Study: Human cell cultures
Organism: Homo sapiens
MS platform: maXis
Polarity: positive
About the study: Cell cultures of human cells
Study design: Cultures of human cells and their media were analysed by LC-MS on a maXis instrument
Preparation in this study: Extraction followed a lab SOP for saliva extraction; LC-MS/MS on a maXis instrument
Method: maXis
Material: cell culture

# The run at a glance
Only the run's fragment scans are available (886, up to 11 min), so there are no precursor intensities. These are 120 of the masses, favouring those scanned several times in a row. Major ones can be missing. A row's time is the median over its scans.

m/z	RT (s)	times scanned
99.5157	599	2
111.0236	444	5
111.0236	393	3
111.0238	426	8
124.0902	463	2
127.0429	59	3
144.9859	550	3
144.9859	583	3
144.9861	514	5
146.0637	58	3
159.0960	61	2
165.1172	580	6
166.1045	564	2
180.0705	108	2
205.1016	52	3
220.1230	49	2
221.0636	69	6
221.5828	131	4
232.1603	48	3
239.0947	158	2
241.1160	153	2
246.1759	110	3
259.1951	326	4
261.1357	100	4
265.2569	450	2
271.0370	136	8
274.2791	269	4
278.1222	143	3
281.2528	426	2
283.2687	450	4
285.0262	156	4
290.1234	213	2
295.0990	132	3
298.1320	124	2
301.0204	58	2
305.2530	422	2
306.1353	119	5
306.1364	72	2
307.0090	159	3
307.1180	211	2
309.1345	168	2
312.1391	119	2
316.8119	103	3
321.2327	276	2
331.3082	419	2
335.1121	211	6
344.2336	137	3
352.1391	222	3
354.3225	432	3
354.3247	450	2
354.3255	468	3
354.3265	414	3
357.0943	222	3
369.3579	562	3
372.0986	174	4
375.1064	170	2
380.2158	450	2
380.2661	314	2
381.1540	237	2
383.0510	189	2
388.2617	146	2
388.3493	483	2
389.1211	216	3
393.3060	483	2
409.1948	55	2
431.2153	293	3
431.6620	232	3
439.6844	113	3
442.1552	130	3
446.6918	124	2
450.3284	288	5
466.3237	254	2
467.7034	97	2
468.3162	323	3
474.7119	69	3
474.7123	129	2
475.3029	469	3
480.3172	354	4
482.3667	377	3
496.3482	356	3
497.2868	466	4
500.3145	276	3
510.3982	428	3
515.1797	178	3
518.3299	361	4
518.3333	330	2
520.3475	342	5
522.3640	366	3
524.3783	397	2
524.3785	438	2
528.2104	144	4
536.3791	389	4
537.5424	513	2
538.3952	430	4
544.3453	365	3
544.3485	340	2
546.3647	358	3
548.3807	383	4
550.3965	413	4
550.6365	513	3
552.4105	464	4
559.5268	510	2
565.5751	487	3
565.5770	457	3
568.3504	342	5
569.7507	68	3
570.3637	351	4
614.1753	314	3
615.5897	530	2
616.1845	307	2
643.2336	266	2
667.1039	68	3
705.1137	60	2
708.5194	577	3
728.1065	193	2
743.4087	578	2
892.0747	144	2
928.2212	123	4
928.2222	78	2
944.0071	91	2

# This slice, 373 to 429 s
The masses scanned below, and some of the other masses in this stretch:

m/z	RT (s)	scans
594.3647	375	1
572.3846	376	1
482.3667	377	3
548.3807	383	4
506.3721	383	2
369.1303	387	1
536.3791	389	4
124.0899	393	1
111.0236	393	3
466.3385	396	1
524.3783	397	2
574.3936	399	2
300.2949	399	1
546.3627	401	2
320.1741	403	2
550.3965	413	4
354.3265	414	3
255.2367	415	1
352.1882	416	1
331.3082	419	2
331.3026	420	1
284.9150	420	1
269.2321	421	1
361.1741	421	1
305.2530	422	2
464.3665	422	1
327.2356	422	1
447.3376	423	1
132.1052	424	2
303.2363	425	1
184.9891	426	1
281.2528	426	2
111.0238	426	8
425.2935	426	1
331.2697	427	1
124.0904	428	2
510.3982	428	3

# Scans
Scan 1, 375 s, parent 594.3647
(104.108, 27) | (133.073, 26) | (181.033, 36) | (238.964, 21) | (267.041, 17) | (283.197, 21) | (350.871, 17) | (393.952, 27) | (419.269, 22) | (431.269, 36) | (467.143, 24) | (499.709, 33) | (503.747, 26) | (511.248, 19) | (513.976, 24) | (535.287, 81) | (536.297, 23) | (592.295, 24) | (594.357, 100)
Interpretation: Precursor loses C3H9N to 535.287. Fragments with one fitting formula: 104.108 C5H14NO+. Possible markers: 104.108 (choline).

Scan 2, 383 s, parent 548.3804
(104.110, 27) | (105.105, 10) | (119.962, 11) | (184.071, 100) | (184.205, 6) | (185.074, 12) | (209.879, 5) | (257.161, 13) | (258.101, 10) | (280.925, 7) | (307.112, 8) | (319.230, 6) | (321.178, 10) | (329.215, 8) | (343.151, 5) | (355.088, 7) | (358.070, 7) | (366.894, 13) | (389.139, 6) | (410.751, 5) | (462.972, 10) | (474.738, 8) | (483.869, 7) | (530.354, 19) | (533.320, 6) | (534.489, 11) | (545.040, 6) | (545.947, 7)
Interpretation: Ion formula probably C28H55NO7P+. A better scan would help confirm this.

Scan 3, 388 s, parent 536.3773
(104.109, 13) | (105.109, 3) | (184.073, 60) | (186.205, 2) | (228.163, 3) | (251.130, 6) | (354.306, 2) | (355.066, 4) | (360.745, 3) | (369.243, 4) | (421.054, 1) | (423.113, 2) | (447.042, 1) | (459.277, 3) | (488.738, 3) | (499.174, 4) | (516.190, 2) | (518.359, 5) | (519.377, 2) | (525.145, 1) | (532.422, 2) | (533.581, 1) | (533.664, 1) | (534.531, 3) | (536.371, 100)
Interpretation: Level 3: LPC 19:1 | C27H54NO7P | [M+H]+.
Assigned peaks: 104.109 C5H14NO+ | 184.073 C5H15NO4P+ | 251.130 C14H19O4+ | 369.243 C17H38O6P+ | 518.359 C27H53NO6P+ loss of H2O | 536.371 C27H55NO7P+ precursor

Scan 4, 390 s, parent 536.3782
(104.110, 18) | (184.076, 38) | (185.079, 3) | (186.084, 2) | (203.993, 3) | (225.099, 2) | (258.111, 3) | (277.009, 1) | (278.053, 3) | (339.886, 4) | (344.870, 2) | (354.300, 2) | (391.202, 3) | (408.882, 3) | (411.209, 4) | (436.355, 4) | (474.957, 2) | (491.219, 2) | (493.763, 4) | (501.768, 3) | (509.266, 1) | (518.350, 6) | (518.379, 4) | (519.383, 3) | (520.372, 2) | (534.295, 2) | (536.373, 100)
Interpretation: Probably LPC 19:1, C27H54NO7P, as [M+H]+.
Assigned peaks: 354.300 C21H40NO3+ | 436.355 C23H51NO4P+ | 536.373 C27H55NO7P+ precursor

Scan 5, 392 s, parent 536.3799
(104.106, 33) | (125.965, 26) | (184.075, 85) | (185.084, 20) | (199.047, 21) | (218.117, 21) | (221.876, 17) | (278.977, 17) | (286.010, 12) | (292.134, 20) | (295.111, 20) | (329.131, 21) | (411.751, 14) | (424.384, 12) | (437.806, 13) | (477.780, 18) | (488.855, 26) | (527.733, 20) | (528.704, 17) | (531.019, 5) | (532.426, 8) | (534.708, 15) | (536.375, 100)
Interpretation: The ion is C27H55NO7P+. A better scan would help confirm this.

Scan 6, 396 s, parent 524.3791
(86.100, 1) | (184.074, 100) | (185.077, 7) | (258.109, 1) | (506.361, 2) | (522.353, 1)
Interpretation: The ion is C26H55NO7P+. Class: Glycerophospholipids.
Assigned peaks: 184.074 C5H15NO4P+

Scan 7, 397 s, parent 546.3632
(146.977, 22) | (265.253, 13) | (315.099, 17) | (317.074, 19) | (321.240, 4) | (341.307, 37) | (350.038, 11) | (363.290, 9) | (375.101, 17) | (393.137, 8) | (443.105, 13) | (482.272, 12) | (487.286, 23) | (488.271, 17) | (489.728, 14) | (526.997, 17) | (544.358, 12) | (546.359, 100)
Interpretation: Ion formula probably C26H54NNaO7P+. A better scan would help confirm this.

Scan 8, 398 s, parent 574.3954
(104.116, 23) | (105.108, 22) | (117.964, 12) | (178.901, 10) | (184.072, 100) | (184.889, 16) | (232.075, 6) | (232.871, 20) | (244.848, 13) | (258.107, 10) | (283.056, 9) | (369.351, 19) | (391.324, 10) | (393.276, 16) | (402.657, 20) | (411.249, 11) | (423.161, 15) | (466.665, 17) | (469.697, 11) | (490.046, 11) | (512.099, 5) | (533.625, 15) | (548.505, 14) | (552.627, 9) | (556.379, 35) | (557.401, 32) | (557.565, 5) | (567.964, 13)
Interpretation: Ion formula probably C30H57NO7P+. A better scan would help confirm this.

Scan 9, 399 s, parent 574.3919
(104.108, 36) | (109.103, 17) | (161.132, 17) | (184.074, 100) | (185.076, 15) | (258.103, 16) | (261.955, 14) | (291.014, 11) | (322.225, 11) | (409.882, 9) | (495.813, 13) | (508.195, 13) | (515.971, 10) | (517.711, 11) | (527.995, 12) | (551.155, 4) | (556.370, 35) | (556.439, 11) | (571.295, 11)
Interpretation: [M+H]+ of LPC 22:3, C30H56NO7P (rule-based lipid annotation).
Assigned peaks: 104.108 C5H14NO+ | 109.103 C8H13+ | 161.132 C12H17+ | 184.074 C5H15NO4P+

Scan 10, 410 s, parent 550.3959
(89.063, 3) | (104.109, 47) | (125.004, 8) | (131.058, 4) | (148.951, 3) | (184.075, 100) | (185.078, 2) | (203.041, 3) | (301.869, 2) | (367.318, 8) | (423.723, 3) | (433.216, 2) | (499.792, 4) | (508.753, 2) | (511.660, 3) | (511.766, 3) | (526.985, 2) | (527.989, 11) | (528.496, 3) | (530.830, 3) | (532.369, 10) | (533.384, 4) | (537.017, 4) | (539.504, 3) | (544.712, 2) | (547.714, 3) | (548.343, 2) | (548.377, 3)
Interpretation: Likely formula C28H56NO7P ([M+H]+, ion C28H57NO7P+). Class: Glycerophospholipids.
Assigned peaks: 104.109 C5H14NO+

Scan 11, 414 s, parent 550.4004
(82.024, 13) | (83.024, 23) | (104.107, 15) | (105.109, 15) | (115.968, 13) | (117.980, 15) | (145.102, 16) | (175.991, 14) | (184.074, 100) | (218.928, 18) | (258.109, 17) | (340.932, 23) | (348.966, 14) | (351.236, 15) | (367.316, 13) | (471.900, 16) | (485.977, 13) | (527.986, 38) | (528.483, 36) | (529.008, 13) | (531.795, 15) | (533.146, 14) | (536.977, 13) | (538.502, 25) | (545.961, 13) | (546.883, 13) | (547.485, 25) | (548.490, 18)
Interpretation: Fragments with one fitting formula: 145.102 C11H13+, 104.107 C5H14NO+, 83.024 C3H3N2O+.

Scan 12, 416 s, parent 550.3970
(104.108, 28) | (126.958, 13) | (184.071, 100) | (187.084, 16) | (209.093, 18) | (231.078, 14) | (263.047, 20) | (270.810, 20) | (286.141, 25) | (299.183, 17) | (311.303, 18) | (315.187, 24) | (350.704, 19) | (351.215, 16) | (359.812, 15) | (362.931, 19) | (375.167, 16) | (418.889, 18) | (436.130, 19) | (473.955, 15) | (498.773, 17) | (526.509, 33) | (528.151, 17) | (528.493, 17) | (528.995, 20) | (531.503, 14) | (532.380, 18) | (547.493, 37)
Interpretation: The ion is C28H57NO7P+. A better scan would help confirm this.

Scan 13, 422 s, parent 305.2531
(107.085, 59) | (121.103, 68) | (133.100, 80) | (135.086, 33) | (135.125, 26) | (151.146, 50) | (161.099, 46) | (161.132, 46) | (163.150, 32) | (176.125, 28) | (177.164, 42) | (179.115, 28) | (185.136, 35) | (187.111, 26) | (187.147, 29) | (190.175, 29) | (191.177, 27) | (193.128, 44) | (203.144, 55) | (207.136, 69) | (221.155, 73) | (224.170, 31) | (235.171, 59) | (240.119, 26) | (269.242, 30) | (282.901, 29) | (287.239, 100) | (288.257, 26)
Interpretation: The ion is C20H33O2+. A better scan would help confirm this.

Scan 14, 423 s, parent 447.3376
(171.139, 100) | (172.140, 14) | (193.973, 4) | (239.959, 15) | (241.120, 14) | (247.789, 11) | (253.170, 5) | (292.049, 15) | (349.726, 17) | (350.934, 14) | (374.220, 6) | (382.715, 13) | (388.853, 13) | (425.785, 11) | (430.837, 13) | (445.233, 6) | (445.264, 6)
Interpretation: Tentatively Tetraethylene glycol di(2-ethylhexanoate), CCCCC(CC)C(=O)OCCOCCOCCOCCOC(=O)C(CC)CCCC (C24H46O7, [M+H]+). Some main peaks are unassigned, so the spectrum may be mixed.

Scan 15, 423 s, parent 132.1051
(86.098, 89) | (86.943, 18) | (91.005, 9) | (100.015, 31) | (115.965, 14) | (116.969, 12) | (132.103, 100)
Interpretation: Precursor loses CH2O2 to 86.098. Fragments with one fitting formula: 86.098 C5H12N+. Possible markers: 86.098 (leucine or isoleucine immonium).

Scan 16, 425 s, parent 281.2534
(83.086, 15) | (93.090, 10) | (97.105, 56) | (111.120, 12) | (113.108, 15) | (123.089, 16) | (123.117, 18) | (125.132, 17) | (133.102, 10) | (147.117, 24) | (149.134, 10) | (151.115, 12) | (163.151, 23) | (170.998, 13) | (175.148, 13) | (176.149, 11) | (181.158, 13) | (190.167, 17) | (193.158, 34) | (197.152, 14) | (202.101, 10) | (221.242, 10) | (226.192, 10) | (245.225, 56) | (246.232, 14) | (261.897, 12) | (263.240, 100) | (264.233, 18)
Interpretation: Precursor loses H2O to 263.240.

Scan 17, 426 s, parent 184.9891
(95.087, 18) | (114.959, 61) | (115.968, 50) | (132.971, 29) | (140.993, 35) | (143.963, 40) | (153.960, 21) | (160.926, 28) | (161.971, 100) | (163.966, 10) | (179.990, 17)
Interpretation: Likely inorganic or metal-containing ion. A better scan would help confirm this.

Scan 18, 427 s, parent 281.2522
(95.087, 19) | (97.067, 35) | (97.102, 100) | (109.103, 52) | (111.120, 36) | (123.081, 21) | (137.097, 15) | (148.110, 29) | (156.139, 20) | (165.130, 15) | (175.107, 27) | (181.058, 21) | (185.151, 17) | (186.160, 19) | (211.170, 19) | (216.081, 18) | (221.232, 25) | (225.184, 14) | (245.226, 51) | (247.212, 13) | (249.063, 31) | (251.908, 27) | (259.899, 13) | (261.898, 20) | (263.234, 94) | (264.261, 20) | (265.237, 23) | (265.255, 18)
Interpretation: Ion formula probably C18H33O2+.

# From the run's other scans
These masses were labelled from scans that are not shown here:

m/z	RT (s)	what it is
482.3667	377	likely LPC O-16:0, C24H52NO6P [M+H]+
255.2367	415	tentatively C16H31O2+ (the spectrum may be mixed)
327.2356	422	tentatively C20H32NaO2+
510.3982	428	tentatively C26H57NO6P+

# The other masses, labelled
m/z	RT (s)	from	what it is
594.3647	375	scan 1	unknown
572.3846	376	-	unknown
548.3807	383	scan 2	tentatively C28H55NO7P+
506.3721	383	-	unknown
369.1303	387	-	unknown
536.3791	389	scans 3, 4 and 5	LPC 19:1, C27H54NO7P [M+H]+
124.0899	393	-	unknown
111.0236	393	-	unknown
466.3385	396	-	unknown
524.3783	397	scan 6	C26H55NO7P+
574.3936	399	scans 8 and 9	LPC 22:3, C30H56NO7P [M+H]+
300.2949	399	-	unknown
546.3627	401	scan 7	tentatively C26H54NNaO7P+
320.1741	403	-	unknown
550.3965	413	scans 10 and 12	probably C28H56NO7P [M+H]+
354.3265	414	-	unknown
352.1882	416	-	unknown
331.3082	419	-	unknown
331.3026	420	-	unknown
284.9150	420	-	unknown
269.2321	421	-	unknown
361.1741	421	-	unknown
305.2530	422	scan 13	probably C20H33O2+
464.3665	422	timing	probably [M+NH4]+ of the molecule that gives 447.3376 (tentatively Tetraethylene glycol di(2-ethylhexanoate)), usually a lab contaminant
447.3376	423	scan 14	tentatively Tetraethylene glycol di(2-ethylhexanoate), C24H46O7 [M+H]+ (the spectrum may be mixed), usually a lab contaminant
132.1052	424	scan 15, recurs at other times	unknown (perhaps background, or a peak's tail)
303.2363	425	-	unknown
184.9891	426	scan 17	probably an inorganic or metal-containing ion
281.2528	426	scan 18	tentatively C18H33O2+
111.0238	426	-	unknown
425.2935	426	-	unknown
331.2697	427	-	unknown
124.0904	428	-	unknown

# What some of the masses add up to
- At 423 s, 2 masses probably come from one molecule, tentatively Tetraethylene glycol di(2-ethylhexanoate) (C24H46O7), usually a lab contaminant: 447.3376 [M+H]+ and 464.3665 [M+NH4]+.